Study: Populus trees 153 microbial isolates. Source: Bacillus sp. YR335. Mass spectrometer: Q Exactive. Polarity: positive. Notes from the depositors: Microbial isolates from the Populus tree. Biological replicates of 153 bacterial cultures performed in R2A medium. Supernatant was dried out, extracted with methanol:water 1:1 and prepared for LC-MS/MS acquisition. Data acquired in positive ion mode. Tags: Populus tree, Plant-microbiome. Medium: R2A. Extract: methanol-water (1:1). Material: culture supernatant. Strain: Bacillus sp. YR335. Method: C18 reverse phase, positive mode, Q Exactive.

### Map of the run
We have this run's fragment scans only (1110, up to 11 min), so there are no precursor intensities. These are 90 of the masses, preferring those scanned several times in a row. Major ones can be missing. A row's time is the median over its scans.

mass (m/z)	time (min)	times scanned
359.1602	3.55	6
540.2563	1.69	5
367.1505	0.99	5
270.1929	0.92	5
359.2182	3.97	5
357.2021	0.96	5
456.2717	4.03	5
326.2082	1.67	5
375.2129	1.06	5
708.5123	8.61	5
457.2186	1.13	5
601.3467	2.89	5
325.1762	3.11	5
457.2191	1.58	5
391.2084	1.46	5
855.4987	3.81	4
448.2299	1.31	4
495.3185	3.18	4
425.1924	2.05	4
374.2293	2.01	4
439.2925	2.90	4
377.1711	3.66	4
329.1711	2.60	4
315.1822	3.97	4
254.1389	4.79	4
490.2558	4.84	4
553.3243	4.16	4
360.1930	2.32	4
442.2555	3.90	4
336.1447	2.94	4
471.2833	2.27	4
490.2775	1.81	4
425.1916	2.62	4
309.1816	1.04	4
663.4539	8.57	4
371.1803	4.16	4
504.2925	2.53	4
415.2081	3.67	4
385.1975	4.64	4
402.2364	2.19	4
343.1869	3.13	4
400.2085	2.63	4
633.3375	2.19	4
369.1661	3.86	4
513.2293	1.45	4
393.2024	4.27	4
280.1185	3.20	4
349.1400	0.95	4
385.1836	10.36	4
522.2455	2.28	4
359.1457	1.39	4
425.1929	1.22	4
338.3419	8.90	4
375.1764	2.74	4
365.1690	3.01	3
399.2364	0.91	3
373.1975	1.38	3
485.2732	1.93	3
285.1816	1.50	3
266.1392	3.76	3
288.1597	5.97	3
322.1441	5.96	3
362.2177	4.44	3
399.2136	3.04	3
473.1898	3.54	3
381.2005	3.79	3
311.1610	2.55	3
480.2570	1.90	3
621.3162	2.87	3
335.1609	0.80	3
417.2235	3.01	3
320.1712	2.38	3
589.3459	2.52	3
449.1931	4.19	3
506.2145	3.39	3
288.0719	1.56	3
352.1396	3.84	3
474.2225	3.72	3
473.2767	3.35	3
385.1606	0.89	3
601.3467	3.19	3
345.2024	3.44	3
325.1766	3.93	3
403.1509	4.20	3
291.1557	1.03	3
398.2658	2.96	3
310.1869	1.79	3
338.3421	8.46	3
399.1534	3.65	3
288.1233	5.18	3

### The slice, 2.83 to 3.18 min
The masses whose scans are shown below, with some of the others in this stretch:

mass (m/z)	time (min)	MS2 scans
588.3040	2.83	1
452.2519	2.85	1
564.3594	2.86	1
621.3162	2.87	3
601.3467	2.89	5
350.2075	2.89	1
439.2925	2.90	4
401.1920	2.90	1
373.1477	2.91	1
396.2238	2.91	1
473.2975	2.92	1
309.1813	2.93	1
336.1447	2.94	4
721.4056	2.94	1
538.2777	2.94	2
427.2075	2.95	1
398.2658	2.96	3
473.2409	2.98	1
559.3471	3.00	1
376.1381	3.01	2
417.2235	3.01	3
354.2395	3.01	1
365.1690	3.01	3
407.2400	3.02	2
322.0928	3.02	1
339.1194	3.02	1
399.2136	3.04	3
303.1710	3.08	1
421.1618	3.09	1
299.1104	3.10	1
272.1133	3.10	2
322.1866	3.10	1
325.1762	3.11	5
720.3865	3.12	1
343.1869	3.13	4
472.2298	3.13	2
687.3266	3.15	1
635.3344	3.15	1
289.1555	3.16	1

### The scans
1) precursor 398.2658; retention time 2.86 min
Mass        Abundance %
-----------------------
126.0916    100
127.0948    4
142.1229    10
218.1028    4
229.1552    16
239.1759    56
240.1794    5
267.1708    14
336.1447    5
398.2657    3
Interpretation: Ion formula probably C20H36N3O5+. Estimated probability 0.62.
Fragment ions:
126.0916 C7H12NO+
142.1229 C8H16NO+
229.1552 C11H21N2O3+
239.1759 C13H23N2O2+
267.1708 C14H23N2O3+
398.2657 C20H36N3O5+ precursor

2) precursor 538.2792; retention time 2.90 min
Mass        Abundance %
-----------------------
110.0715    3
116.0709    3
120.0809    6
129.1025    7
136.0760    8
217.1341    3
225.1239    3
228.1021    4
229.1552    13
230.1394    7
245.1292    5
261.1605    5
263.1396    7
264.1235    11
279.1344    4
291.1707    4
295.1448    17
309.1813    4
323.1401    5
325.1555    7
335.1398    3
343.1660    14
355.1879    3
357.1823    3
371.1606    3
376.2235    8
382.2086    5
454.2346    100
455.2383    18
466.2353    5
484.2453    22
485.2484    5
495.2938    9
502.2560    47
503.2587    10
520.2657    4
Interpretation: By mass alone: 136.0760 C8H10NO+, 129.1025 C6H13N2O+. No formula scored well. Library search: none.

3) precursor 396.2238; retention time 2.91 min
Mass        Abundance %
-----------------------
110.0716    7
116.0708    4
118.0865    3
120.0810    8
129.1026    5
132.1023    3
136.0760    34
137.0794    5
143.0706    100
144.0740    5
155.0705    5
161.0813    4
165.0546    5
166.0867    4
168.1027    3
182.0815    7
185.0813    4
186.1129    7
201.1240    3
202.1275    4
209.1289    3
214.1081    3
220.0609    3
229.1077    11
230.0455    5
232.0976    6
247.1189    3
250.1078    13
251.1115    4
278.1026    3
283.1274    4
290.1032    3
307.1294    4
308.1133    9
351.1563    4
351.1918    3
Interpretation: By mass alone: 155.0705 C8H11O3+, 143.0706 C7H11O3+, 136.0760 C8H10NO+, 129.1026 C6H13N2O+, 110.0716 C5H8N3+. Often a marker: 136.0760 (tyrosine immonium); isomers are possible. Tentative formulas, best first: C18H30N5O5+, score 0.21. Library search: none.

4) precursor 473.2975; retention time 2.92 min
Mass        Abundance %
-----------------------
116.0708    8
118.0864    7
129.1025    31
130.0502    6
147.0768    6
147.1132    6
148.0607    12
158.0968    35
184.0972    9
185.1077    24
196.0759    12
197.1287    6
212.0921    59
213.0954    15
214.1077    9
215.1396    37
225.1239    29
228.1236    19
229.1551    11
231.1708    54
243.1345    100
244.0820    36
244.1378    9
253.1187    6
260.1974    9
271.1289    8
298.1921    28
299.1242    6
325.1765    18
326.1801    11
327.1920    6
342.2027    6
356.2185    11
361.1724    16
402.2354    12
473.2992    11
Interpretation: Ion formula probably C22H41N4O7+. A better scan would help confirm this. Estimated probability 0.71.
Fragment ions:
116.0708 C5H10NO2+
118.0864 C5H12NO2+
129.1025 C6H13N2O+
130.0502 C5H8NO3+
147.0768 C5H11N2O3+
147.1132 C6H15N2O2+
148.0607 C5H10NO4+
158.0968 C11H12N+
184.0972 C9H14NO3+
185.1077 C12H13N2+
196.0759 C13H10NO+
197.1287 C10H17N2O2+
212.0921 C10H14NO4+
214.1077 C10H16NO4+
215.1396 C10H19N2O3+
225.1239 C11H17N2O3+
228.1236 C11H18NO4+
229.1551 C11H21N2O3+
231.1708 C11H23N2O3+
243.1345 C11H19N2O4+
244.0820 C10H14NO6+
253.1187 C12H17N2O4+
260.1974 C12H26N3O3+
271.1289 C12H19N2O5+
298.1921 C20H26O2+•
299.1242 C13H19N2O6+
325.1765 C16H25N2O5+
327.1920 C16H27N2O5+
342.2027 C16H28N3O5+
356.2185 C17H30N3O5+
361.1724 C14H25N4O7+
402.2354 C19H34N2O7+•
473.2992 C22H41N4O7+ precursor

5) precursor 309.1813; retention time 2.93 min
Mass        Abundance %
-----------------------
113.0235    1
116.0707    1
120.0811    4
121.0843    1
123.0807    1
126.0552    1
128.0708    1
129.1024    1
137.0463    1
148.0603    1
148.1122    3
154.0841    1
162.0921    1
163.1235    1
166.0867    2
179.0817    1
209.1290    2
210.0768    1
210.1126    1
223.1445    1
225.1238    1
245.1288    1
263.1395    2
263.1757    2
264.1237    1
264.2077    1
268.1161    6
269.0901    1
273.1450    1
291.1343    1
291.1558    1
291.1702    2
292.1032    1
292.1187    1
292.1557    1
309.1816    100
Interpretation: Ion C16H25N2O4+, likely [M+H]+ of C16H24N2O4; structure open. Estimated probability 0.76.
Fragment ions:
113.0235 C5H5O3+
116.0707 C5H10NO2+
123.0807 C8H11O+
126.0552 C6H8NO2+
128.0708 C6H10NO2+
129.1024 C6H13N2O+
137.0463 C7H7NO2+•
148.0603 C5H10NO4+
148.1122 C10H14N+
162.0921 C10H12NO+
163.1235 C10H15N2+
166.0867 C9H12NO2+
179.0817 C9H11N2O2+
209.1290 C11H17N2O2+
210.0768 C10H12NO4+ loss of C6H13N
210.1126 C11H16NO3+ loss of C5H9NO
223.1445 C12H19N2O2+ loss of C4H6O2
225.1238 C11H17N2O3+ loss of C5H8O
245.1288 C14H17N2O2+
263.1395 C14H19N2O3+ loss of C2H6O
263.1757 C15H23N2O2+ loss of CH2O2
264.1237 C14H18NO4+ loss of C2H7N
291.1702 C16H23N2O3+ loss of H2O
292.1557 C16H22NO4+ loss of NH3
309.1816 C16H25N2O4+ precursor

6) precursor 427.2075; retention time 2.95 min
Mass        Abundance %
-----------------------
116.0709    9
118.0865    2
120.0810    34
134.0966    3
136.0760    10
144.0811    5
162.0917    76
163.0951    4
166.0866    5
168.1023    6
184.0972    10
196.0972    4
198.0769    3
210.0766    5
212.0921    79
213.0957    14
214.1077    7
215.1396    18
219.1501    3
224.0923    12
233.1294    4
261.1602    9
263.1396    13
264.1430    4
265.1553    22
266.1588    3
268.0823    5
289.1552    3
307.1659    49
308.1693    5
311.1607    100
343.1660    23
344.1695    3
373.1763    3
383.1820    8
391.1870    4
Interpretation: Ion C20H31N2O8+, likely [M+H]+ of C20H30N2O8; structure open. Estimated probability 0.94. Likely class: Carboxylic acids and derivatives.
Fragment ions:
116.0709 C5H10NO2+
136.0760 C8H10NO+
144.0811 C10H10N+
162.0917 C10H12NO+
166.0866 C9H12NO2+
168.1023 C9H14NO2+
184.0972 C9H14NO3+
196.0972 C10H14NO3+
210.0766 C10H12NO4+
212.0921 C10H14NO4+
214.1077 C10H16NO4+
215.1396 C10H19N2O3+
224.0923 C11H14NO4+
233.1294 C13H17N2O2+
261.1602 C15H21N2O2+
263.1396 C14H19N2O3+
265.1553 C14H21N2O3+
268.0823 C12H14NO6+
307.1659 C16H23N2O4+
311.1607 C15H23N2O5+
343.1660 C19H23N2O4+
383.1820 C18H27N2O7+ loss of C2H4O

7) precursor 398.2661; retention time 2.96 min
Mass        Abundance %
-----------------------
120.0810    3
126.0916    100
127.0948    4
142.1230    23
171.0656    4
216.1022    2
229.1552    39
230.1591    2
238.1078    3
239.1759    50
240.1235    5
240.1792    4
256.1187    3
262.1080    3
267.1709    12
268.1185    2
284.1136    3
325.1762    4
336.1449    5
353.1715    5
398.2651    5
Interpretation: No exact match. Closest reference: diprotin A, CCC(C)C(N)C(=O)N1CCCC1C(=O)NC(C(=O)O)C(C)CC ([M+H]+ 342.2387), shifted by +56.0262 (+C3H4O). Ion C20H36N3O5+, neutral C20H35N3O5. The scaffold is a hypothesis.
Fragment ions:
126.0916 C7H12NO+
142.1230 C8H16NO+
229.1552 C11H21N2O3+
239.1759 C13H23N2O2+
267.1709 C14H23N2O3+
398.2651 C20H36N3O5+ precursor

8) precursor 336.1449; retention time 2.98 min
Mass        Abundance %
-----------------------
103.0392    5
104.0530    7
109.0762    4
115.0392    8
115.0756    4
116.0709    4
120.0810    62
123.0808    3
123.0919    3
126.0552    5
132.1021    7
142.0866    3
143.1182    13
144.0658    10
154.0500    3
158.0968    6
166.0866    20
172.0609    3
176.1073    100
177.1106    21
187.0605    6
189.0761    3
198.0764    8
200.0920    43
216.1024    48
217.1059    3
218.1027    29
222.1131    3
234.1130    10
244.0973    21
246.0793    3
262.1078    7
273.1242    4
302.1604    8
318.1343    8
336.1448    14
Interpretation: Composition C17H22NO6+; not identified further. Estimated probability 0.98.
Fragment ions:
103.0392 C4H7O3+
115.0392 C5H7O3+
126.0552 C6H8NO2+
132.1021 C6H14NO2+
144.0658 C6H10NO3+
158.0968 C11H12N+
166.0866 C9H12NO2+
176.1073 C11H14NO+
187.0605 C8H11O5+
198.0764 C9H12NO4+
200.0920 C9H14NO4+
216.1024 C13H14NO2+
218.1027 C9H16NO5+
234.1130 C13H16NO3+
244.0973 C14H14NO3+ loss of C3H8O3
262.1078 C14H16NO4+ loss of C3H6O2
318.1343 C17H20NO5+ loss of H2O
336.1448 C17H22NO6+ precursor

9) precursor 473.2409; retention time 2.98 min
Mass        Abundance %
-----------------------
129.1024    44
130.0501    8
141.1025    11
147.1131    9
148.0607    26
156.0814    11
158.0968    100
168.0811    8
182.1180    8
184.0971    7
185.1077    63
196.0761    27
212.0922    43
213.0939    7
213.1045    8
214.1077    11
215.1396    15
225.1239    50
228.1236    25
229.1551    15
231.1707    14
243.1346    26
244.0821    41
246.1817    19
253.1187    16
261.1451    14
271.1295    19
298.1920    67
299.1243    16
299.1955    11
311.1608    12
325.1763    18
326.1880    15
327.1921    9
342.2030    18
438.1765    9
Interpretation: Ion C24H33N4O6+, likely [M+H]+ of C24H32N4O6; structure open. Estimated probability 0.88.
Fragment ions:
129.1024 C6H13N2O+
130.0501 C5H8NO3+
141.1025 C7H13N2O+
147.1131 C6H15N2O2+
148.0607 C5H10NO4+
156.0814 C11H10N+
158.0968 C11H12N+
168.0811 C12H10N+
182.1180 C10H16NO2+
184.0971 C9H14NO3+
185.1077 C12H13N2+
196.0761 C13H10NO+
212.0922 C10H14NO4+
214.1077 C10H16NO4+
215.1396 C10H19N2O3+
225.1239 C11H17N2O3+
228.1236 C11H18NO4+
229.1551 C11H21N2O3+
231.1707 C11H23N2O3+
243.1346 C11H19N2O4+
244.0821 C10H14NO6+
246.1817 C11H24N3O3+
253.1187 C12H17N2O4+
261.1451 C11H21N2O5+
271.1295 C12H19N2O5+
298.1920 C18H24N3O+
299.1243 C13H19N2O6+
311.1608 C15H23N2O5+
325.1763 C16H25N2O5+
326.1880 C21H26O3+•
327.1921 C16H27N2O5+
342.2030 C16H28N3O5+

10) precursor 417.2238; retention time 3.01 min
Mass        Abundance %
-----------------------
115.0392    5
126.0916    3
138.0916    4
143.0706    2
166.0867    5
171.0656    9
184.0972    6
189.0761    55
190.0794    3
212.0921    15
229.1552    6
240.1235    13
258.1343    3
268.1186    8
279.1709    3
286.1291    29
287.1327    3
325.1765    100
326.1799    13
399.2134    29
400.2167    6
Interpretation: Ion C19H33N2O8+, likely [M+H]+ of C19H32N2O8; structure open. Estimated probability 1.00. Likely class: Carboxylic acids and derivatives.
Fragment ions:
115.0392 C5H7O3+
138.0916 C8H12NO+
166.0867 C9H12NO2+
171.0656 C8H11O4+
184.0972 C9H14NO3+
189.0761 C8H13O5+
212.0921 C10H14NO4+
229.1552 C11H21N2O3+
240.1235 C12H18NO4+
268.1186 C13H18NO5+
286.1291 C13H20NO6+
325.1765 C16H25N2O5+ loss of C3H8O3
399.2134 C19H31N2O7+ loss of H2O

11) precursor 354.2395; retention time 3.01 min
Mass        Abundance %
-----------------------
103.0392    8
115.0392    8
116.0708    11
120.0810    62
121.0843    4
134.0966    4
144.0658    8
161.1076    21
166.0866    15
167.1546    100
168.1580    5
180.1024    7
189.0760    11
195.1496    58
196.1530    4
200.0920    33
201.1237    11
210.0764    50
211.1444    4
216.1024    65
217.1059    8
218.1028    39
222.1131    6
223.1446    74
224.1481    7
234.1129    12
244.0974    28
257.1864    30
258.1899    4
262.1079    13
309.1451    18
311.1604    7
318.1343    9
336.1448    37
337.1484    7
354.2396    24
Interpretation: Ion C18H32N3O4+, likely [M+H]+ of C18H31N3O4; structure open. Estimated probability 0.83.
Fragment ions:
103.0392 C4H7O3+
115.0392 C5H7O3+
116.0708 C5H10NO2+
144.0658 C6H10NO3+
161.1076 C10H13N2+
166.0866 C9H12NO2+
167.1546 C10H19N2+
180.1024 C10H14NO2+
195.1496 C11H19N2O+
200.0920 C9H14NO4+
201.1237 C9H17N2O3+
210.0764 C10H12NO4+
222.1131 C12H16NO3+
223.1446 C12H19N2O2+
257.1864 C13H25N2O3+ loss of C5H7NO
354.2396 C18H32N3O4+ precursor

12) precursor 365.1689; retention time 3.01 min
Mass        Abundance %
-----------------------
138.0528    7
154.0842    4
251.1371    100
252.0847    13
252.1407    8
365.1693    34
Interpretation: Ion C16H26N2NaO6+, likely [M+Na]+ of C16H26N2O6; structure open. Estimated probability 0.99.
Fragment ions:
138.0528 C5H9NNaO2+
154.0842 C6H13NNaO2+
251.1371 C11H20N2NaO3+
252.0847 C10H15NNaO5+
365.1693 C16H26N2NaO6+ precursor

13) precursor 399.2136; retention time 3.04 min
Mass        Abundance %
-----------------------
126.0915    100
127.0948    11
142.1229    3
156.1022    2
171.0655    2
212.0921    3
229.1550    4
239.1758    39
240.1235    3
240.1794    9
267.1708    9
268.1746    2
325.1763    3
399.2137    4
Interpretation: Elutes with scan 10, and together they fit one molecule, C19H32N2O8, as [M+H]+ there and [M+H-H2O]+ here. So this ion is probably C19H31N2O7+.
Fragment ions:
126.0915 C7H12NO+
239.1758 C13H23N2O2+
267.1708 C14H23N2O3+
399.2137 C19H31N2O7+ precursor

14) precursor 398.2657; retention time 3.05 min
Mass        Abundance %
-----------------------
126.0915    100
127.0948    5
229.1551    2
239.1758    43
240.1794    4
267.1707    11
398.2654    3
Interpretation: Ion formula probably C20H36N3O5+. Estimated probability 0.62.
Fragment ions:
126.0915 C7H12NO+
239.1758 C13H23N2O2+
267.1707 C14H23N2O3+
398.2654 C20H36N3O5+ precursor

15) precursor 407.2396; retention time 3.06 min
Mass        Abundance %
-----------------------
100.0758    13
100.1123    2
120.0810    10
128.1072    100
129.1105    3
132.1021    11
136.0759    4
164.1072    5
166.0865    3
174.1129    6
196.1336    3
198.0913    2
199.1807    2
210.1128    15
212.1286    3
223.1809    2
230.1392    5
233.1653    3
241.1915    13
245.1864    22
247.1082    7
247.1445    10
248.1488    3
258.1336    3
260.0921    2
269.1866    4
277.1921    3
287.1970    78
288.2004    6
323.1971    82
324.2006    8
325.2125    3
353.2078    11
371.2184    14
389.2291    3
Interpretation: Ion C18H35N2O8+, likely [M+H]+ of C18H34N2O8; structure open. Estimated probability 0.87.
Fragment ions:
100.0758 C5H10NO+
128.1072 C7H14NO+
132.1021 C6H14NO2+
136.0759 C8H10NO+
164.1072 C10H14NO+
174.1129 C8H16NO3+
210.1128 C11H16NO3+
230.1392 C11H20NO4+
241.1915 C13H25N2O2+
245.1864 C12H25N2O3+
269.1866 C14H25N2O3+
287.1970 C14H27N2O4+
323.1971 C17H27N2O4+
353.2078 C18H29N2O5+ loss of 3 H2O
371.2184 C18H31N2O6+ loss of 2 H2O

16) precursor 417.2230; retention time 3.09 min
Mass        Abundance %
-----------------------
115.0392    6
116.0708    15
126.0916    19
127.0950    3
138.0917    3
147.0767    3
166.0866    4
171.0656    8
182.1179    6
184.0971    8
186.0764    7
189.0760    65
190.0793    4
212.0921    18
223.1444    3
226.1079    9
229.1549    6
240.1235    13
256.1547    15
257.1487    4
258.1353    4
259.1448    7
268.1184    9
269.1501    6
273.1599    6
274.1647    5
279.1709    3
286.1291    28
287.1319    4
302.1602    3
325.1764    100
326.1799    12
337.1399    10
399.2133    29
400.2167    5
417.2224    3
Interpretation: Ion C19H33N2O8+, likely [M+H]+ of C19H32N2O8; structure open. Estimated probability 0.97. Likely class: Carboxylic acids and derivatives.
Fragment ions:
115.0392 C5H7O3+
116.0708 C5H10NO2+
126.0916 C7H12NO+
166.0866 C9H12NO2+
171.0656 C8H11O4+
182.1179 C10H16NO2+
184.0971 C9H14NO3+
186.0764 C8H12NO4+
189.0760 C8H13O5+
212.0921 C10H14NO4+
226.1079 C11H16NO4+
229.1549 C11H21N2O3+
240.1235 C12H18NO4+
256.1547 C13H22NO4+
268.1184 C13H18NO5+
269.1501 C13H21N2O4+
273.1599 C16H21N2O2+
274.1647 C13H24NO5+
286.1291 C13H20NO6+
325.1764 C16H25N2O5+ loss of C3H8O3
337.1399 C16H21N2O6+
399.2133 C19H31N2O7+ loss of H2O
417.2224 C19H33N2O8+ precursor

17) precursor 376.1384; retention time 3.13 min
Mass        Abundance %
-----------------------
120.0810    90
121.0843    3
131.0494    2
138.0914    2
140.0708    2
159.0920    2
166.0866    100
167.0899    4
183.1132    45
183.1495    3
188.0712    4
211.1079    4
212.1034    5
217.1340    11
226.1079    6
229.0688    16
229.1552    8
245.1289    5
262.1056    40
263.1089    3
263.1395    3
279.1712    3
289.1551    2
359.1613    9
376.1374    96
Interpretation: Ion formula probably C17H23NNaO7+. A better scan would help confirm this. Estimated probability 0.78.
Fragment ions:
166.0866 C9H12NO2+
226.1079 C11H16NO4+
229.0688 C8H14NaO6+
262.1056 C12H17NNaO4+
376.1374 C17H23NNaO7+ precursor

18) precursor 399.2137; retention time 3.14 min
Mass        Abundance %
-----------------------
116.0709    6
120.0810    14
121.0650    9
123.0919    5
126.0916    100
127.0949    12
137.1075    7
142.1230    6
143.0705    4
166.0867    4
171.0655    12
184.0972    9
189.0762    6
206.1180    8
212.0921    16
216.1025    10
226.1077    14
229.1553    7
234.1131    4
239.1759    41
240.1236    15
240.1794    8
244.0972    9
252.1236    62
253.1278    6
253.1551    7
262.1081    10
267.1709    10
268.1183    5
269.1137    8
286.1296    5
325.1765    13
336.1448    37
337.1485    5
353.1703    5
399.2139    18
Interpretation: Comes out with scan 10, and together they fit one molecule, C19H32N2O8, as [M+H]+ there and [M+H-H2O]+ here. That would make the ion C19H31N2O7+.
Fragment ions:
116.0709 C5H10NO2+
121.0650 C8H9O+
123.0919 C7H11N2+
126.0916 C7H12NO+
137.1075 C8H13N2+
142.1230 C8H16NO+
143.0705 C7H11O3+
171.0655 C8H11O4+
184.0972 C9H14NO3+
189.0762 C8H13O5+
206.1180 C12H16NO2+
212.0921 C10H14NO4+
216.1025 C13H14NO2+
226.1077 C11H16NO4+
229.1553 C11H21N2O3+
234.1131 C13H16NO3+
239.1759 C13H23N2O2+
240.1236 C12H18NO4+
252.1236 C13H18NO4+
253.1551 C13H21N2O3+
267.1709 C14H23N2O3+
268.1183 C13H18NO5+
269.1137 C12H17N2O5+
286.1296 C13H20NO6+
325.1765 C16H25N2O5+ loss of C3H6O2
336.1448 C17H22NO6+
353.1703 C17H25N2O6+ loss of C2H6O
399.2139 C19H31N2O7+ precursor

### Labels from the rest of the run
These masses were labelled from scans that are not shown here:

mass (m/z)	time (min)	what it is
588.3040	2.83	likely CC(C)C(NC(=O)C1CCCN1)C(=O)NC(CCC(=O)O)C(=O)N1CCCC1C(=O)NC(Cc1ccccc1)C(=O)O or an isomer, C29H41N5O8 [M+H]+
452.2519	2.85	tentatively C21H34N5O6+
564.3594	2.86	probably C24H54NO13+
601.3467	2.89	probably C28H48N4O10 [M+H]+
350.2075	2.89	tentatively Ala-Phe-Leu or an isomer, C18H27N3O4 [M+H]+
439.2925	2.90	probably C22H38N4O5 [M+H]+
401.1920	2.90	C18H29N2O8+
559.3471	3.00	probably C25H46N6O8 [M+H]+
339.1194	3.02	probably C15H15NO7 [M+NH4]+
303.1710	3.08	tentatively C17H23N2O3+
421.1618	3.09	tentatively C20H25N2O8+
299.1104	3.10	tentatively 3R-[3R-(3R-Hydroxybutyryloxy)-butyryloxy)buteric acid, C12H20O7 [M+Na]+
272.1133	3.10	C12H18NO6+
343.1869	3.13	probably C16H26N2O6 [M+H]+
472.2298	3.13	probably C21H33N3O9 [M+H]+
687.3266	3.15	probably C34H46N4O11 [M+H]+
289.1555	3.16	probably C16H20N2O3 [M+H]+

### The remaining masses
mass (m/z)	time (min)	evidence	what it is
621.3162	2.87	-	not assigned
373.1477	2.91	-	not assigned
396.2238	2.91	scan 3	not assigned
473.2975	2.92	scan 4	tentatively C22H41N4O7+
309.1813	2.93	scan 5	probably C16H24N2O4 [M+H]+
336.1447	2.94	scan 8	C17H22NO6+
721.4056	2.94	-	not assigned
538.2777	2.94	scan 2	not assigned
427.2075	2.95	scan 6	probably C20H30N2O8 [M+H]+
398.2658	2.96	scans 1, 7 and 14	probably C20H35N3O5 [M+H]+
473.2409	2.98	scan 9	probably C24H32N4O6 [M+H]+
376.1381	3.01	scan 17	tentatively C17H23NNaO7+
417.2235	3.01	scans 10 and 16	probably C19H32N2O8 [M+H]+
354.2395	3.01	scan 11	probably C18H31N3O4 [M+H]+
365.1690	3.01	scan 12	probably C16H26N2O6 [M+Na]+
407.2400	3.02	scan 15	probably C18H34N2O8 [M+H]+
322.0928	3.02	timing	probably [M+H]+ of the molecule that gives 339.1194 (C15H15NO7)
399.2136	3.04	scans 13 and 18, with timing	probably [M+H-H2O]+ of the molecule that gives 417.2235 (C19H32N2O8)
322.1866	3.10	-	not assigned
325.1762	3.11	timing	probably [M+H-H2O]+ of the molecule that gives 343.1869 (C16H26N2O6)
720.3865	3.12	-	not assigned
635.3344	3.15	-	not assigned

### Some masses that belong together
- At 3.01 min, 2 masses probably come from one molecule, C19H32N2O8: 417.2235 [M+H]+ and 399.2136 [M+H-H2O]+.
- At 3.02 min, 2 masses probably come from one molecule, C15H15NO7: 339.1194 [M+NH4]+ and 322.0928 [M+H]+.
- At 3.13 min, 2 masses probably come from one molecule, C16H26N2O6: 343.1869 [M+H]+ and 325.1762 [M+H-H2O]+.